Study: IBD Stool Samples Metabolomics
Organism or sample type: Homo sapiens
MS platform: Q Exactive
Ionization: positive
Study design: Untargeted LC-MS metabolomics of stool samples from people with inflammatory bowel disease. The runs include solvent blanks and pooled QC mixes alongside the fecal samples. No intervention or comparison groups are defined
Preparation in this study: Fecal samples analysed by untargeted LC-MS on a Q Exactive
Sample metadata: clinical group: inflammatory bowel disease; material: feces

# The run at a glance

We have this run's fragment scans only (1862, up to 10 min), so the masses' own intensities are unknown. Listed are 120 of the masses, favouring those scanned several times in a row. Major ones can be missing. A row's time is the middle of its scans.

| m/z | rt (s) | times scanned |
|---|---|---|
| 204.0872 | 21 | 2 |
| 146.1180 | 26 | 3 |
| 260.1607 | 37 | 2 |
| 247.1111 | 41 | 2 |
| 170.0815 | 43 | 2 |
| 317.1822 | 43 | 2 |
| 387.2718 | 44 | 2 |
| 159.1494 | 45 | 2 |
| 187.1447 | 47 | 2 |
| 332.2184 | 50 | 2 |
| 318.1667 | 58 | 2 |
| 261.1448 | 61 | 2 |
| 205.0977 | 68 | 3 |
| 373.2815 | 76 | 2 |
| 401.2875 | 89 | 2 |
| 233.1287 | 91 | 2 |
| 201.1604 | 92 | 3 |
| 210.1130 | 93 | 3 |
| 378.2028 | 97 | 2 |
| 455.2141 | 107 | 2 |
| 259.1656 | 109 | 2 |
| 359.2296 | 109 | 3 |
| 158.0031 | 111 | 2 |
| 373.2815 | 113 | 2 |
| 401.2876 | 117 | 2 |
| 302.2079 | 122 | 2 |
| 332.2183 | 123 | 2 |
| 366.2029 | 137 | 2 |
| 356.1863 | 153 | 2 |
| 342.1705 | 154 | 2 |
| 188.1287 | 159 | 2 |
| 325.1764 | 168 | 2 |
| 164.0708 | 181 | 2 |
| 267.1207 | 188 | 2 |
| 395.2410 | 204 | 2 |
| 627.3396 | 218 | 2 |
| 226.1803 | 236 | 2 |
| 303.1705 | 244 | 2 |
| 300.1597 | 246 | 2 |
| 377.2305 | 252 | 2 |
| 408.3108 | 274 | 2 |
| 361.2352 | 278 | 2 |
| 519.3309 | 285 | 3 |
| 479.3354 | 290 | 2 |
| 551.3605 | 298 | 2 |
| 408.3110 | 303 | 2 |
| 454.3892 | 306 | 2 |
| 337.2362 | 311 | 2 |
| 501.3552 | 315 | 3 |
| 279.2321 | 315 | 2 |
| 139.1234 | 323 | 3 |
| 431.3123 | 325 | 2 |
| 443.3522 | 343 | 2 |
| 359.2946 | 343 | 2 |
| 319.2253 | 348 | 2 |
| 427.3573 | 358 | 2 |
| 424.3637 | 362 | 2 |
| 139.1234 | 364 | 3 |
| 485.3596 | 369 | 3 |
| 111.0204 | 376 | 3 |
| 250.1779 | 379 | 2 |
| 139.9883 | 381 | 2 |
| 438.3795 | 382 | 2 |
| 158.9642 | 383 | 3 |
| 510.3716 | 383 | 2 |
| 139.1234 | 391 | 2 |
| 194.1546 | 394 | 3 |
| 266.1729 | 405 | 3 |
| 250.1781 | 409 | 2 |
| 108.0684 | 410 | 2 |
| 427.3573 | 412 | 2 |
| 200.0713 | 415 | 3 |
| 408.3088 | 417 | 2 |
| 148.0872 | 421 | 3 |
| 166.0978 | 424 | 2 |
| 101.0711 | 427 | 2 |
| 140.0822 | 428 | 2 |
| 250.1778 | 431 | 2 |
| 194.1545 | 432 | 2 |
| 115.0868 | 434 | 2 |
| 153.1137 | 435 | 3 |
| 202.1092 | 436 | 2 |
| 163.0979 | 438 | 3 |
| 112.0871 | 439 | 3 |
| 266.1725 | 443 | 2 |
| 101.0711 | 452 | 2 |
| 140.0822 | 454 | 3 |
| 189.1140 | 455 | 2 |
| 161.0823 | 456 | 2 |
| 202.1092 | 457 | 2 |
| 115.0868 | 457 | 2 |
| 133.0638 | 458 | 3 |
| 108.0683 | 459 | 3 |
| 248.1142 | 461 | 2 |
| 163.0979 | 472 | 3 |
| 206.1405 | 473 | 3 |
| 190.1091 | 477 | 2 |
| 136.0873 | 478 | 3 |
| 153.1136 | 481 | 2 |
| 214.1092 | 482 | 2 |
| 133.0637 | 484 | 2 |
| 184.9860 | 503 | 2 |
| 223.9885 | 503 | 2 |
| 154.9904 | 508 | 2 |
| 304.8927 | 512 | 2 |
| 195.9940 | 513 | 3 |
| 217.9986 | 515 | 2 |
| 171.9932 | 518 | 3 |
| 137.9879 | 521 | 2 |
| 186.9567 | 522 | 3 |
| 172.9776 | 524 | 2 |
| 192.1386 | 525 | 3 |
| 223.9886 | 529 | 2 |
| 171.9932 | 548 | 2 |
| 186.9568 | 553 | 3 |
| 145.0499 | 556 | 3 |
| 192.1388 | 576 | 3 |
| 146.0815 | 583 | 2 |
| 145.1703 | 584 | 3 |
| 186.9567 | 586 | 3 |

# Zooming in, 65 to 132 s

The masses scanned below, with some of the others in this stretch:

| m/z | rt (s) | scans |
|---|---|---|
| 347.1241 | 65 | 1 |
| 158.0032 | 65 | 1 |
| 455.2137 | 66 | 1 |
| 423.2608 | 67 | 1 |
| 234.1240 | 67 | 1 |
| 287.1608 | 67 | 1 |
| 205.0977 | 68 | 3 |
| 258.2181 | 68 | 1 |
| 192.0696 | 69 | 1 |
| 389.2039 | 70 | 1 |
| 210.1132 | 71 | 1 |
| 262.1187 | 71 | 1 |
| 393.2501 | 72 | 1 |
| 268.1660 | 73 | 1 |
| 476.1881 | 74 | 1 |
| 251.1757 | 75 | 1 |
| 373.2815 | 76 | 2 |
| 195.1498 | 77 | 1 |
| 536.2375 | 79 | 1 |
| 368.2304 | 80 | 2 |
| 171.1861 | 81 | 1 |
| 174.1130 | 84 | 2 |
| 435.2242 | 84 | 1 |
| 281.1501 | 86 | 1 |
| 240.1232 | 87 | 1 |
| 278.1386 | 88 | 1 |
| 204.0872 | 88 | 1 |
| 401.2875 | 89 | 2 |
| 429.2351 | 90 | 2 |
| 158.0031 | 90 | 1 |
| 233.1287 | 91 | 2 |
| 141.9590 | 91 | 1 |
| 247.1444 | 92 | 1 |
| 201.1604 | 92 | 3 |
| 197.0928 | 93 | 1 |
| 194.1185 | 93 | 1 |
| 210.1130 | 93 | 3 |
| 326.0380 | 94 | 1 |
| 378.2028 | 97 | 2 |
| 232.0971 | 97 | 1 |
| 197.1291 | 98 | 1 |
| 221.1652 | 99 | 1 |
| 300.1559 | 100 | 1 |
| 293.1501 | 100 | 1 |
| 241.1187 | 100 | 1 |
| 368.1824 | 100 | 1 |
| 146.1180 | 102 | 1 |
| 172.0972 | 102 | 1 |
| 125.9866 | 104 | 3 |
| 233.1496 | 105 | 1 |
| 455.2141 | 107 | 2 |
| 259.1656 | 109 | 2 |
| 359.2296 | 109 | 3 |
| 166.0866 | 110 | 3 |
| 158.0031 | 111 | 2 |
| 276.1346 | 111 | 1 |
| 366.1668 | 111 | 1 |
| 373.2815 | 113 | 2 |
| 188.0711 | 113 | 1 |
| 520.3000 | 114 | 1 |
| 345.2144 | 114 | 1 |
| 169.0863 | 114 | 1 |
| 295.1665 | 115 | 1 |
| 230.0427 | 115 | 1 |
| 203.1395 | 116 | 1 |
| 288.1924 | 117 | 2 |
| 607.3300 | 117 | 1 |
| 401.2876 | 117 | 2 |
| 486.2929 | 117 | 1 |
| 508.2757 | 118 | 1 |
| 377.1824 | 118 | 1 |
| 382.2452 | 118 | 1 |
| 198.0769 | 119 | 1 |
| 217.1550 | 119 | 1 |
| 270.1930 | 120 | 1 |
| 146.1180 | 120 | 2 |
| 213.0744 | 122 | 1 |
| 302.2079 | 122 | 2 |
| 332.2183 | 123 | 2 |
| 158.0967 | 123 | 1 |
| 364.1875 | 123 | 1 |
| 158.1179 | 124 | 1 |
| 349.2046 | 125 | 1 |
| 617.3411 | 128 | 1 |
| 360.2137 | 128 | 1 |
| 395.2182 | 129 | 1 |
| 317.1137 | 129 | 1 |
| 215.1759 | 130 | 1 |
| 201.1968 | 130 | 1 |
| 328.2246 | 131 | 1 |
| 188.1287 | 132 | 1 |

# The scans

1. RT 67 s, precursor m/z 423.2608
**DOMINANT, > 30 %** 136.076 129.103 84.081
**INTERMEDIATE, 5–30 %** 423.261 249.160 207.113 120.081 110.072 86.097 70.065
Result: C21H35N4O5+; most likely C21H34N4O5 as [M+H]+. No structure assigned. Likely class: Polypeptides.
Peak formulas, by exact mass:
m/z 423.261 C21H35N4O5+ (precursor)
m/z 249.160 C14H21N2O2+
m/z 207.113 C11H15N2O2+
m/z 136.076 C8H10NO+
m/z 129.103 C6H13N2O+
m/z 120.081 C8H10N+
m/z 110.072 C5H8N3+
m/z 86.097 C5H12N+
m/z 84.081 C5H10N+
m/z 70.065 C4H8N+

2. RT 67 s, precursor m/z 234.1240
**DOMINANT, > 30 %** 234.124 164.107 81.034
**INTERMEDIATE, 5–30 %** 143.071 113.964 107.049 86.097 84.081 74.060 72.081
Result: Best ion formula, uncertain: C12H16N3O2+.
Peak formulas, by exact mass:
m/z 234.124 C12H16N3O2+ (precursor)
m/z 164.107 C10H14NO+
m/z 107.049 C7H7O+
m/z 86.097 C5H12N+
m/z 84.081 C5H10N+
m/z 81.034 C5H5O+
m/z 74.060 C3H8NO+
m/z 72.081 C4H10N+

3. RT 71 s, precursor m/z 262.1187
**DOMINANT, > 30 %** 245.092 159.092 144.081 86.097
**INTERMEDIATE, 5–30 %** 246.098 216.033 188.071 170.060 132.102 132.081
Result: Likely Trp-gly, NC(Cc1c[nH]c2ccccc12)C(=O)NCC(=O)O or a close isomer (C13H15N3O3, [M+H]+). Likely class: Carboxylic acids and derivatives.
Peak formulas, by exact mass:
m/z 245.092 C13H13N2O3+
m/z 188.071 C11H10NO2+
m/z 170.060 C11H8NO+
m/z 159.092 C10H11N2+
m/z 144.081 C10H10N+
m/z 132.081 C9H10N+
m/z 86.097 C5H12N+

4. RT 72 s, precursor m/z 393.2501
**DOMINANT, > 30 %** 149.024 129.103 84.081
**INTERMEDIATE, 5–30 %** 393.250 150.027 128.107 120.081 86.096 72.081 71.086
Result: Likely Val-Lys-Phe, CC(C)C(N)C(=O)NC(CCCCN)C(=O)NC(Cc1ccccc1)C(=O)O or a close isomer (C20H32N4O4, [M+H]+). Likely class: Polypeptides.
Peak formulas, by exact mass:
m/z 393.250 C20H33N4O4+ (precursor)
m/z 149.024 C8H5O3+
m/z 129.103 C6H13N2O+
m/z 128.107 C7H14NO+
m/z 120.081 C8H10N+
m/z 86.096 C5H12N+
m/z 84.081 C5H10N+
m/z 72.081 C4H10N+
m/z 71.086 C5H11+

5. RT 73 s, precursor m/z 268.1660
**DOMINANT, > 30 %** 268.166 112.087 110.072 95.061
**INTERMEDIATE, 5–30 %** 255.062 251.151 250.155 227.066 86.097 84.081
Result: C13H22N3O3+; most likely C13H21N3O3 as [M+H]+. No structure assigned. This scan alone may not settle the call.
Peak formulas, by exact mass:
m/z 268.166 C13H22N3O3+ (precursor)
m/z 250.155 C13H20N3O2+
m/z 112.087 C5H10N3+
m/z 110.072 C5H8N3+
m/z 95.061 C5H7N2+
m/z 86.097 C5H12N+
m/z 84.081 C5H10N+
Possible structures for C13H21N3O3 [M+H]+ (probability):
0.11 O=C(O)CCCCCCC(=O)NCCc1cnc[nH]1 (in silico)
0.06 2-(heptanoylamino)-3-(1H-imidazol-5-yl)propanoic acid, CCCCCCC(=O)NC(Cc1cnc[nH]1)C(=O)O (in silico)
0.04 His-C7:0, CCCCCCC(=O)NC(Cc1ncc[nH]1)C(=O)O
0.79 something else

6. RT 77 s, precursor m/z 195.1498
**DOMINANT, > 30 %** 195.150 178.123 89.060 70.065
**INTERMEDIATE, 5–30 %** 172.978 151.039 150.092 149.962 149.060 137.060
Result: Best ion formula, uncertain: C11H19N2O+. This spectrum alone may not be enough to confirm it.

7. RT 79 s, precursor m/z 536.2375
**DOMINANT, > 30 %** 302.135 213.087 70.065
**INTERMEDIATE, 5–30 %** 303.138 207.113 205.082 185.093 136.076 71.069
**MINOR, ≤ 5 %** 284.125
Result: Low-mass fragments fit 136.076 C8H10NO+, 70.065 C4H8N+.

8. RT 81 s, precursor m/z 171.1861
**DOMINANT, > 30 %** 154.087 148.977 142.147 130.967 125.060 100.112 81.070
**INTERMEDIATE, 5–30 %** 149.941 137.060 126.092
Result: C10H23N2+; most likely C10H22N2 as [M+H]+. No structure assigned. Much of the strong signal is not assigned to this ion.

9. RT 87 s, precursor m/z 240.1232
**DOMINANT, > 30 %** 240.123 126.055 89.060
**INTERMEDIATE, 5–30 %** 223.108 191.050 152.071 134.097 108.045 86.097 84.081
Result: C12H18NO4+; most likely C12H17NO4 as [M+H]+. No structure assigned.
Peak formulas, by exact mass:
m/z 240.123 C12H18NO4+ (precursor)
m/z 152.071 C8H10NO2+
m/z 134.097 C9H12N+
m/z 126.055 C6H8NO2+
m/z 108.045 C6H6NO+
m/z 89.060 C4H9O2+
m/z 86.097 C5H12N+
m/z 84.081 C5H10N+

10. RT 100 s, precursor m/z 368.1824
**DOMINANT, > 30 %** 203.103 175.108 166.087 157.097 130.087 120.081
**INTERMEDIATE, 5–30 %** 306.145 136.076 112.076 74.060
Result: [M+H]+ of C17H25N3O6; a weak lead is Thr-Thr-Phe, CC(O)C(N)C(=O)NC(C(=O)NC(Cc1ccccc1)C(=O)O)C(C)O or something close to it. Likely class: Polypeptides.
Peak formulas, by exact mass:
m/z 306.145 C15H20N3O4+
m/z 203.103 C8H15N2O4+
m/z 175.108 C7H15N2O3+
m/z 166.087 C9H12NO2+
m/z 157.097 C7H13N2O2+
m/z 136.076 C8H10NO+
m/z 130.087 C6H12NO2+
m/z 120.081 C8H10N+
m/z 112.076 C6H10NO+
m/z 74.060 C3H8NO+

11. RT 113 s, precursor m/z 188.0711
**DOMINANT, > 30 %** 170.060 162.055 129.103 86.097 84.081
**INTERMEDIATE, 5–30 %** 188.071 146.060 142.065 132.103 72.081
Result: Composition C11H10NO2+; not identified further.

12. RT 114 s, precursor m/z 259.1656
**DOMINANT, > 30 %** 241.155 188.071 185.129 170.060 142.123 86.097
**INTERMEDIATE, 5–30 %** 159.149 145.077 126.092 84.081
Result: Best ion formula, uncertain: C12H23N2O4+.
Peak formulas, by exact mass:
m/z 241.155 C12H21N2O3+
m/z 185.129 C9H17N2O2+
m/z 159.149 C8H19N2O+
m/z 145.077 C9H9N2+
m/z 142.123 C8H16NO+
m/z 126.092 C7H12NO+
m/z 86.097 C5H12N+
m/z 84.081 C5H10N+

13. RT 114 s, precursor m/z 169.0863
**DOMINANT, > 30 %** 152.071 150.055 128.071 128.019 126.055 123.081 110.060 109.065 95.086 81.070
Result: Neutral losses: CH2O2 to 123.081, C2H4O2 to 109.065, C2H2O3 to 95.086. Low-mass fragments fit 128.071 C6H10NO2+, 126.055 C6H8NO2+, 123.081 C8H11O+, 110.060 C6H8NO+, 109.065 C7H9O+, 95.086 C7H11+, 81.070 C6H9+.

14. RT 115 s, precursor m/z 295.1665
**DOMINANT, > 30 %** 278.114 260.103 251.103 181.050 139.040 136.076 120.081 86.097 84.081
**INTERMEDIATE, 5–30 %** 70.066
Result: C15H23N2O4+; most likely C15H22N2O4 as [M+H]+. No structure assigned. Likely class: Phenols. This scan alone may not settle the call.
Peak formulas, by exact mass:
m/z 251.103 C12H15N2O4+
m/z 181.050 C9H9O4+
m/z 139.040 C7H7O3+
m/z 136.076 C8H10NO+
m/z 120.081 C8H10N+
m/z 86.097 C5H12N+
m/z 84.081 C5H10N+
m/z 70.066 C4H8N+
Possible structures for C15H22N2O4 [M+H]+ (probability):
0.18 CC(=O)NCCCCNC(=O)CCc1ccc(O)c(O)c1 (in silico)
0.82 something else

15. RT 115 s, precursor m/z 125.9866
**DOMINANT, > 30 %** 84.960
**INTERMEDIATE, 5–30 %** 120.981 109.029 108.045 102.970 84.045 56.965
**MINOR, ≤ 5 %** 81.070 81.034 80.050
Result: Likely calcium adduct ion: CaC3H4NO2+.

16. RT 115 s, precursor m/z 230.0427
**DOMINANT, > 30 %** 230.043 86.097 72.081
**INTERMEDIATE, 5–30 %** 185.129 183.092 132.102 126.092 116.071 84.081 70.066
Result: Best ion formula, uncertain: C10H9NNaO4+. Another ion of the same compound would help confirm this. Much of the strong signal is not assigned to this ion.

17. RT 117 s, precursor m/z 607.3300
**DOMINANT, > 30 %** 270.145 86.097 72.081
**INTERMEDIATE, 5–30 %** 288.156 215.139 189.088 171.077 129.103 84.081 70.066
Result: C25H47N6O11+; most likely C25H46N6O11 as [M+H]+. No structure assigned.
Peak formulas, by exact mass:
m/z 288.156 C12H22N3O5+
m/z 270.145 C12H20N3O4+
m/z 215.139 C10H19N2O3+
m/z 189.088 C7H13N2O4+
m/z 171.077 C7H11N2O3+
m/z 129.103 C6H13N2O+
m/z 86.097 C5H12N+
m/z 84.081 C5H10N+
m/z 72.081 C4H10N+
m/z 70.066 C4H8N+

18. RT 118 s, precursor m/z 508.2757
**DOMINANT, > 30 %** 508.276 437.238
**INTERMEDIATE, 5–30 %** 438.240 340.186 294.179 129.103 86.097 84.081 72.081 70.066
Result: Best ion formula, uncertain: C24H38N5O7+. This scan alone may not settle the call.
Peak formulas, by exact mass:
m/z 508.276 C24H38N5O7+ (precursor)
m/z 129.103 C6H13N2O+
m/z 86.097 C5H12N+
m/z 84.081 C5H10N+
m/z 72.081 C4H10N+
m/z 70.066 C4H8N+

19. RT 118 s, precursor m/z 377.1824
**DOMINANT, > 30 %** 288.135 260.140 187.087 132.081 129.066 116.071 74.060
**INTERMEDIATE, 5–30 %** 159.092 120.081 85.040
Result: [M+H]+ of C18H24N4O5; a weak lead is CC(NC(=O)C(Cc1c[nH]c2ccccc12)NC(=O)C(N)C(C)O)C(=O)O or something close to it.
Peak formulas, by exact mass:
m/z 288.135 C15H18N3O3+
m/z 260.140 C14H18N3O2+
m/z 187.087 C11H11N2O+
m/z 159.092 C10H11N2+
m/z 132.081 C9H10N+
m/z 129.066 C5H9N2O2+
m/z 120.081 C8H10N+
m/z 116.071 C5H10NO2+
m/z 85.040 C3H5N2O+
m/z 74.060 C3H8NO+

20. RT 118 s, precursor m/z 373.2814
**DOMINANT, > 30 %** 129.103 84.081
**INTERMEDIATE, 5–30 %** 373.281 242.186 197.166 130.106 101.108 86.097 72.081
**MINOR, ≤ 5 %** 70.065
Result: [M+H]+ of C18H36N4O4; a weak lead is Leu-Lys-Leu, CC(C)CC(N)C(=O)NC(CCCCN)C(=O)NC(CC(C)C)C(=O)O or something close to it. Likely class: Polypeptides.
Peak formulas, by exact mass:
m/z 373.281 C18H37N4O4+ (precursor)
m/z 242.186 C12H24N3O2+
m/z 197.166 C11H21N2O+
m/z 129.103 C6H13N2O+
m/z 101.108 C5H13N2+
m/z 86.097 C5H12N+
m/z 84.081 C5H10N+
m/z 72.081 C4H10N+
m/z 70.065 C4H8N+

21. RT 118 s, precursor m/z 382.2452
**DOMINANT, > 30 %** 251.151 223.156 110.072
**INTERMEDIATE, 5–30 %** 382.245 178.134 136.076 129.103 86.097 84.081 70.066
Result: C18H32N5O4+; most likely C18H31N5O4 as [M+H]+. No structure assigned. Likely class: Polypeptides.
Peak formulas, by exact mass:
m/z 382.245 C18H32N5O4+ (precursor)
m/z 251.151 C12H19N4O2+
m/z 223.156 C11H19N4O+
m/z 178.134 C10H16N3+
m/z 136.076 C8H10NO+
m/z 129.103 C6H13N2O+
m/z 110.072 C5H8N3+
m/z 86.097 C5H12N+
m/z 84.081 C5H10N+
m/z 70.066 C4H8N+
Possible structures for C18H31N5O4 [M+H]+ (probability):
0.16 CC(C)CC(NC(=O)C(CC(C)C)NC(=O)C(N)Cc1cnc[nH]1)C(=O)O
0.08 CCC(C)C(NC(=O)C(CC(C)C)NC(=O)C(N)Cc1cnc[nH]1)C(=O)O
0.08 CCC(C)C(NC(=O)C(NC(=O)C(N)Cc1cnc[nH]1)C(C)CC)C(=O)O
0.06 CCC(C)C(NC(=O)C(N)Cc1cnc[nH]1)C(=O)NC(CC(C)C)C(=O)O
0.62 something else

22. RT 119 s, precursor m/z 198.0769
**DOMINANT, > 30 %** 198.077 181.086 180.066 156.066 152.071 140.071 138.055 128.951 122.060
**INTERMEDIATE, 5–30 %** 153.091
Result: C9H12NO4+; most likely C9H11NO4 as [M+H]+. No structure assigned. This scan alone may not settle the call.
Peak formulas, by exact mass:
m/z 198.077 C9H12NO4+ (precursor)
m/z 180.066 C9H10NO3+
m/z 156.066 C7H10NO3+
m/z 152.071 C8H10NO2+
m/z 140.071 C7H10NO2+
m/z 138.055 C7H8NO2+
m/z 122.060 C7H8NO+

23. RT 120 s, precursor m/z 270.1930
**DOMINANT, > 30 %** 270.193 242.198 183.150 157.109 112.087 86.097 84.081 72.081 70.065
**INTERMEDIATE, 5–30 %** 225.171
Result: [M+H-H2O]+ of C12H25N5O3; a weak lead is CCC(C)C(NC(=O)C(N)CCCN=C(N)N)C(=O)O or something close to it. Likely class: Carboxylic acids and derivatives.
Peak formulas, by exact mass:
m/z 270.193 C12H24N5O2+ (precursor)
m/z 242.198 C11H24N5O+
m/z 225.171 C11H21N4O+
m/z 183.150 C10H19N2O+
m/z 157.109 C6H13N4O+
m/z 112.087 C5H10N3+
m/z 86.097 C5H12N+
m/z 84.081 C5H10N+
m/z 72.081 C4H10N+
m/z 70.065 C4H8N+

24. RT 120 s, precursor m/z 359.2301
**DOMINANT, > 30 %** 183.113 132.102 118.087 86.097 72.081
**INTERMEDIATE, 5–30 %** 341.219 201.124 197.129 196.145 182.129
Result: [M+H]+ of C16H30N4O5; a weak lead is Gln-Val-Leu, CC(C)CC(NC(=O)C(NC(=O)C(N)CCC(N)=O)C(C)C)C(=O)O or something close to it.
Peak formulas, by exact mass:
m/z 341.219 C16H29N4O4+
m/z 201.124 C9H17N2O3+
m/z 197.129 C10H17N2O2+
m/z 196.145 C10H18N3O+
m/z 183.113 C9H15N2O2+
m/z 182.129 C9H16N3O+
m/z 132.102 C6H14NO2+
m/z 118.087 C5H12NO2+
m/z 86.097 C5H12N+
m/z 72.081 C4H10N+
Possible structures for C16H30N4O5 [M+H]+ (probability):
0.33 Gln-Val-Leu, CC(C)CC(NC(=O)C(NC(=O)C(N)CCC(N)=O)C(C)C)C(=O)O
0.12 Gln-Val-Ile, CCC(C)C(NC(=O)C(NC(=O)C(N)CCC(N)=O)C(C)C)C(=O)O
0.55 something else

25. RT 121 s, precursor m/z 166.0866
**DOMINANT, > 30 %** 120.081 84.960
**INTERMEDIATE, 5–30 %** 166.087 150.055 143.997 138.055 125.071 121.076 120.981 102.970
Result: Composition C9H12NO2+; not identified further. Much of the strong signal is not assigned to this ion.

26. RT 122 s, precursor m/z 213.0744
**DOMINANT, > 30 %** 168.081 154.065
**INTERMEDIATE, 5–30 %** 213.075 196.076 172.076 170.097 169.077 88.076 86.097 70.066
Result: Low-mass fragments fit 70.066 C4H8N+.

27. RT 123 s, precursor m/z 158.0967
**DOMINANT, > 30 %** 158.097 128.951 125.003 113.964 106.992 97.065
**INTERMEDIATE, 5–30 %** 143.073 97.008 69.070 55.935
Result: Composition C11H12N+; not identified further. May be an in-source fragment. Much of the strong signal is not assigned to this ion.

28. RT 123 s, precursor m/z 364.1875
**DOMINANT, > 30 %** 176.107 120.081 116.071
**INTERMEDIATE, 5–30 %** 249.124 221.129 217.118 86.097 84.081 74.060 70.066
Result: Likely Phe-Thr-Pro, CC(O)C(NC(=O)C(N)Cc1ccccc1)C(=O)N1CCCC1C(=O)O or a close isomer (C18H25N3O5, [M+H]+). Likely class: Carboxylic acids and derivatives.
Peak formulas, by exact mass:
m/z 249.124 C13H17N2O3+
m/z 221.129 C12H17N2O2+
m/z 217.118 C9H17N2O4+
m/z 176.107 C11H14NO+
m/z 120.081 C8H10N+
m/z 116.071 C5H10NO2+
m/z 86.097 C5H12N+
m/z 84.081 C5H10N+
m/z 74.060 C3H8NO+
m/z 70.066 C4H8N+

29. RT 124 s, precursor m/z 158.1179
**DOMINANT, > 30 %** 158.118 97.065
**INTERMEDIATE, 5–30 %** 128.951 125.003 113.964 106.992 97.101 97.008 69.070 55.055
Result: C8H16NO2+; most likely C8H15NO2 as [M+H]+. No structure assigned.
Peak formulas, by exact mass:
m/z 158.118 C8H16NO2+ (precursor)
m/z 97.101 C7H13+
m/z 97.065 C6H9O+
m/z 69.070 C5H9+
m/z 55.055 C4H7+

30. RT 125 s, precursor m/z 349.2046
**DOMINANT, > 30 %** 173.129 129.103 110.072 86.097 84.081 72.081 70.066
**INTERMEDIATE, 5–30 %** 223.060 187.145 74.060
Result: Low-mass fragments fit 129.103 C6H13N2O+, 110.072 C5H8N3+, 86.097 C5H12N+, 84.081 C5H10N+, 74.060 C3H8NO+, 72.081 C4H10N+, 70.066 C4H8N+.

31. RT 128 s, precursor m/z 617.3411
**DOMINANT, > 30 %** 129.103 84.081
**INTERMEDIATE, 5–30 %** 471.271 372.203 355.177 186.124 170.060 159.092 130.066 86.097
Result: Best ion formula, uncertain: C29H45N8O7+. Likely class: Polypeptides.
Peak formulas, by exact mass:
m/z 471.271 C24H35N6O4+
m/z 186.124 C8H16N3O2+
m/z 170.060 C11H8NO+
m/z 159.092 C10H11N2+
m/z 130.066 C9H8N+
m/z 129.103 C6H13N2O+
m/z 86.097 C5H12N+
m/z 84.081 C5H10N+

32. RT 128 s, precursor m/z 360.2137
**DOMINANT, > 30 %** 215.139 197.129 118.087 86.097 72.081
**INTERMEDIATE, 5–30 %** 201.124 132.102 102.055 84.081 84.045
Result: [M+H]+ of C16H29N3O6; a weak lead is Glu-Ile-Val, CCC(C)C(NC(=O)C(N)CCC(=O)O)C(=O)NC(C(=O)O)C(C)C or something close to it. Likely class: Polypeptides.
Peak formulas, by exact mass:
m/z 215.139 C10H19N2O3+
m/z 201.124 C9H17N2O3+
m/z 197.129 C10H17N2O2+
m/z 132.102 C6H14NO2+
m/z 118.087 C5H12NO2+
m/z 102.055 C4H8NO2+
m/z 86.097 C5H12N+
m/z 84.081 C5H10N+
m/z 84.045 C4H6NO+
m/z 72.081 C4H10N+
Possible structures for C16H29N3O6 [M+H]+ (probability):
0.34 Glu-Ile-Val, CCC(C)C(NC(=O)C(N)CCC(=O)O)C(=O)NC(C(=O)O)C(C)C
0.09 Glu-Leu-Val, CC(C)CC(NC(=O)C(N)CCC(=O)O)C(=O)NC(C(=O)O)C(C)C
0.57 something else

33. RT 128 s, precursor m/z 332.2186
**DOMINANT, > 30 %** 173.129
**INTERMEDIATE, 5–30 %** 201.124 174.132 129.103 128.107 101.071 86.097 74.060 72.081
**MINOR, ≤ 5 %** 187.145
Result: C15H30N3O5+; most likely C15H29N3O5 as [M+H]+. No structure assigned.
Peak formulas, by exact mass:
m/z 201.124 C9H17N2O3+
m/z 187.145 C9H19N2O2+
m/z 173.129 C8H17N2O2+
m/z 129.103 C6H13N2O+
m/z 128.107 C7H14NO+
m/z 101.071 C4H9N2O+
m/z 86.097 C5H12N+
m/z 74.060 C3H8NO+
m/z 72.081 C4H10N+
Possible structures for C15H29N3O5 [M+H]+ (probability):
0.20 Thr-Val-Leu, CC(C)CC(NC(=O)C(NC(=O)C(N)C(C)O)C(C)C)C(=O)O
0.14 Thr-Val-Ile, CCC(C)C(NC(=O)C(NC(=O)C(N)C(C)O)C(C)C)C(=O)O
0.66 something else

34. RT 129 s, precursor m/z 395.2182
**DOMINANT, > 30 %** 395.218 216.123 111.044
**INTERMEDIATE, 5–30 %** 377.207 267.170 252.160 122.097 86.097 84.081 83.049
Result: C20H31N2O6+; most likely C20H30N2O6 as [M+H]+. No structure assigned.
Peak formulas, by exact mass:
m/z 395.218 C20H31N2O6+ (precursor)
m/z 377.207 C20H29N2O5+
m/z 267.170 C14H23N2O3+
m/z 252.160 C14H22NO3+
m/z 216.123 C10H18NO4+
m/z 122.097 C8H12N+
m/z 111.044 C6H7O2+
m/z 86.097 C5H12N+
m/z 84.081 C5H10N+
m/z 83.049 C5H7O+

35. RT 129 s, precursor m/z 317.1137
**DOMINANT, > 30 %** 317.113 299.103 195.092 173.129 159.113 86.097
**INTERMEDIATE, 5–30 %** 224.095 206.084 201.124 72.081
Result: Best ion formula, uncertain: C16H17N2O5+.

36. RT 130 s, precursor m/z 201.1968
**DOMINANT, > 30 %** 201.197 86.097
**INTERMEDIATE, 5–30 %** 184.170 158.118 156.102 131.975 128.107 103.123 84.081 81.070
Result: C11H25N2O+; most likely C11H24N2O as [M+H]+. No structure assigned. Likely class: Carboximidic acids and derivatives.
Peak formulas, by exact mass:
m/z 201.197 C11H25N2O+ (precursor)
m/z 184.170 C11H22NO+
m/z 128.107 C7H14NO+
m/z 103.123 C5H15N2+
m/z 86.097 C5H12N+
m/z 84.081 C5H10N+
m/z 81.070 C6H9+
Possible structures for C11H24N2O [M+H]+ (probability):
0.12 N-(5-aminopentyl)-4-methylpentanamide, CC(C)CCC(=O)NCCCCCN (in silico)
0.05 N-(5-aminopentyl)hexanamide, CCCCCC(=O)NCCCCCN (in silico)
0.83 something else

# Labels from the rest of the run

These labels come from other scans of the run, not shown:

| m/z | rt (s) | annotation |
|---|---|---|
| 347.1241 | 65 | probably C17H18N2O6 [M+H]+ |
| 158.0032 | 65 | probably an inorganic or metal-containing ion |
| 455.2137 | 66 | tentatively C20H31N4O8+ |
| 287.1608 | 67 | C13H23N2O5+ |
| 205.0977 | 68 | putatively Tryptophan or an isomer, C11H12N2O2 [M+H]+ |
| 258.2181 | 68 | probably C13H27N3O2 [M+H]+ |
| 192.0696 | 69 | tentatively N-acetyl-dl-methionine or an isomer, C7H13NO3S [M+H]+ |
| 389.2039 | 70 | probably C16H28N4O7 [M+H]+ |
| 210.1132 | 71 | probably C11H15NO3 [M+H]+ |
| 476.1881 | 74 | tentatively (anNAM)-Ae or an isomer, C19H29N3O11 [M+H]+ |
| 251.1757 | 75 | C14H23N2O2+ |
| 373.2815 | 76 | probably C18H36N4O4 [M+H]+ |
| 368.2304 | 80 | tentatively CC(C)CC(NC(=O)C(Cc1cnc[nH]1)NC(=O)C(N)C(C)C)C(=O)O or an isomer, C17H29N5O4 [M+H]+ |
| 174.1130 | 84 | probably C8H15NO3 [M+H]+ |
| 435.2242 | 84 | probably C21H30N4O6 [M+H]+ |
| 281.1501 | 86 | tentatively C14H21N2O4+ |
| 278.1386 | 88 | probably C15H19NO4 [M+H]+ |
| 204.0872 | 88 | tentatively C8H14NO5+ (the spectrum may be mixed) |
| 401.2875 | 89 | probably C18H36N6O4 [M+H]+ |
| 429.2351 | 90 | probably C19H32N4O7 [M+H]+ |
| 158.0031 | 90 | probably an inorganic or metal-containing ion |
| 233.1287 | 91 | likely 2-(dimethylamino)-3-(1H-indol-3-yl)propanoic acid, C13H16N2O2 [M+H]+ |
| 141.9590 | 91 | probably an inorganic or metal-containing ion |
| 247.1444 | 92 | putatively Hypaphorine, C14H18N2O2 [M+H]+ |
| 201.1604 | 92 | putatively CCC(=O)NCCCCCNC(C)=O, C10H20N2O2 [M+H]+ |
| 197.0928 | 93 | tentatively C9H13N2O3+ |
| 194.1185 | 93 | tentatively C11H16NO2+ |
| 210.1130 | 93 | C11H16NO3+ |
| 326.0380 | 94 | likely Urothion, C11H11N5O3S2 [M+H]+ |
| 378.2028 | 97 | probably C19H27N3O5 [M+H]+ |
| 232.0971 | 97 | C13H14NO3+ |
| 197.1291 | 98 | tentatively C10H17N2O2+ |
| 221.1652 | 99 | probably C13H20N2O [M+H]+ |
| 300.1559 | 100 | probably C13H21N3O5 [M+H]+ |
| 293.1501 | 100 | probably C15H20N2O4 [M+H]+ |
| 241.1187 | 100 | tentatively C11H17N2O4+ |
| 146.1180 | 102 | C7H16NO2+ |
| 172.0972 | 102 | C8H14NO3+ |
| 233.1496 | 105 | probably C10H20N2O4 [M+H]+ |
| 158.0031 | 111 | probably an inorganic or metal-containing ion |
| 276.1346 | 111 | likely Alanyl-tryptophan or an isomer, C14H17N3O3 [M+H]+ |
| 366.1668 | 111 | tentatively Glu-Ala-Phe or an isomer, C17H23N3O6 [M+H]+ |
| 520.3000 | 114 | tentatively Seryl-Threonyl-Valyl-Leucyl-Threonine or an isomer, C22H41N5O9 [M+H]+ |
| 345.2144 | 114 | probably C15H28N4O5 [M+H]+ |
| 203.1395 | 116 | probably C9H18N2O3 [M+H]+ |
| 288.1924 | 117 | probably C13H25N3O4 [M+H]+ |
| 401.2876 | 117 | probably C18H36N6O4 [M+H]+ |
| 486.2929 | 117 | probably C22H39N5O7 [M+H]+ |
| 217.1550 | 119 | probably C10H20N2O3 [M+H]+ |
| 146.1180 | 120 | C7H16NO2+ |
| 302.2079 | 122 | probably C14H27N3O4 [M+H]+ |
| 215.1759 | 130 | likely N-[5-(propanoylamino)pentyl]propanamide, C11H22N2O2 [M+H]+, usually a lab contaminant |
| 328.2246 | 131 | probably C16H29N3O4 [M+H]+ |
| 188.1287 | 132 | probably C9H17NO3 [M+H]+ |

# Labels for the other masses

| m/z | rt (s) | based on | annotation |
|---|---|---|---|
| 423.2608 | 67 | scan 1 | probably C21H34N4O5 [M+H]+ |
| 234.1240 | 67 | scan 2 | tentatively C12H16N3O2+ |
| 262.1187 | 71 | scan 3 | likely Trp-gly or an isomer, C13H15N3O3 [M+H]+ |
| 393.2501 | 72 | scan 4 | likely Val-Lys-Phe or an isomer, C20H32N4O4 [M+H]+ |
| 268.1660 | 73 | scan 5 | probably C13H21N3O3 [M+H]+ |
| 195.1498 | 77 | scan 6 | tentatively C11H19N2O+ |
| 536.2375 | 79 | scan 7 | not assigned |
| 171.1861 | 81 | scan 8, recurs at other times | probably C10H22N2 [M+H]+ (the spectrum may be mixed) (perhaps background, or a peak's tail) |
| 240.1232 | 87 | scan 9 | probably C12H17NO4 [M+H]+ |
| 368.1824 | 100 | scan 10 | tentatively Thr-Thr-Phe or an isomer, C17H25N3O6 [M+H]+ |
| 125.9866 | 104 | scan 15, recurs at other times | probably a calcium adduct ion (perhaps background, or a peak's tail) |
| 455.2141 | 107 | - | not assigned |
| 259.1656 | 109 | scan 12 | tentatively C12H23N2O4+ |
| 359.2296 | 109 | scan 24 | tentatively Gln-Val-Leu or an isomer, C16H30N4O5 [M+H]+ |
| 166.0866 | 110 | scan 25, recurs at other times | probably C9H12NO2+ (the spectrum may be mixed) (perhaps background, or a peak's tail) |
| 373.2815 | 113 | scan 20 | tentatively Leu-Lys-Leu or an isomer, C18H36N4O4 [M+H]+ |
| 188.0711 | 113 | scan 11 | probably C11H10NO2+ |
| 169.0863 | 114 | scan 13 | not assigned |
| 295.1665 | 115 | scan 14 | probably C15H22N2O4 [M+H]+ |
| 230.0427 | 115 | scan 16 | tentatively C10H9NNaO4+ (the spectrum may be mixed) |
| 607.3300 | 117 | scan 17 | probably C25H46N6O11 [M+H]+ |
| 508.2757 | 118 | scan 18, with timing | tentatively C24H38N5O7+, though it may just be [M+Na]+ of the molecule that gives 486.2929 (C22H39N5O7) |
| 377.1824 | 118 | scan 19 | tentatively CC(NC(=O)C(Cc1c[nH]c2ccccc12)NC(=O)C(N)C(C)O)C(=O)O or an isomer, C18H24N4O5 [M+H]+ |
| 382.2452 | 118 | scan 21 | probably C18H31N5O4 [M+H]+ |
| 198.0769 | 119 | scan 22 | probably C9H11NO4 [M+H]+ |
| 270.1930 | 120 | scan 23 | tentatively CCC(C)C(NC(=O)C(N)CCCN=C(N)N)C(=O)O or an isomer, C12H25N5O3 [M+H-H2O]+ |
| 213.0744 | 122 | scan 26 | not assigned |
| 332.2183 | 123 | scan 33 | probably C15H29N3O5 [M+H]+ |
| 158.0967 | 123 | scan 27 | probably C11H12N+ (the spectrum may be mixed) |
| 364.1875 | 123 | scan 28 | likely Phe-Thr-Pro or an isomer, C18H25N3O5 [M+H]+ |
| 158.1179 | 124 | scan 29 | probably C8H15NO2 [M+H]+ |
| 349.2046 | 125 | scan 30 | not assigned |
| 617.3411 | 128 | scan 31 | tentatively C29H45N8O7+ |
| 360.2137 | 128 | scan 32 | tentatively Glu-Ile-Val or an isomer, C16H29N3O6 [M+H]+ |
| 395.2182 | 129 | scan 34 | probably C20H30N2O6 [M+H]+ |
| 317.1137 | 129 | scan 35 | tentatively C16H17N2O5+ |
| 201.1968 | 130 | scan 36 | probably C11H24N2O [M+H]+ |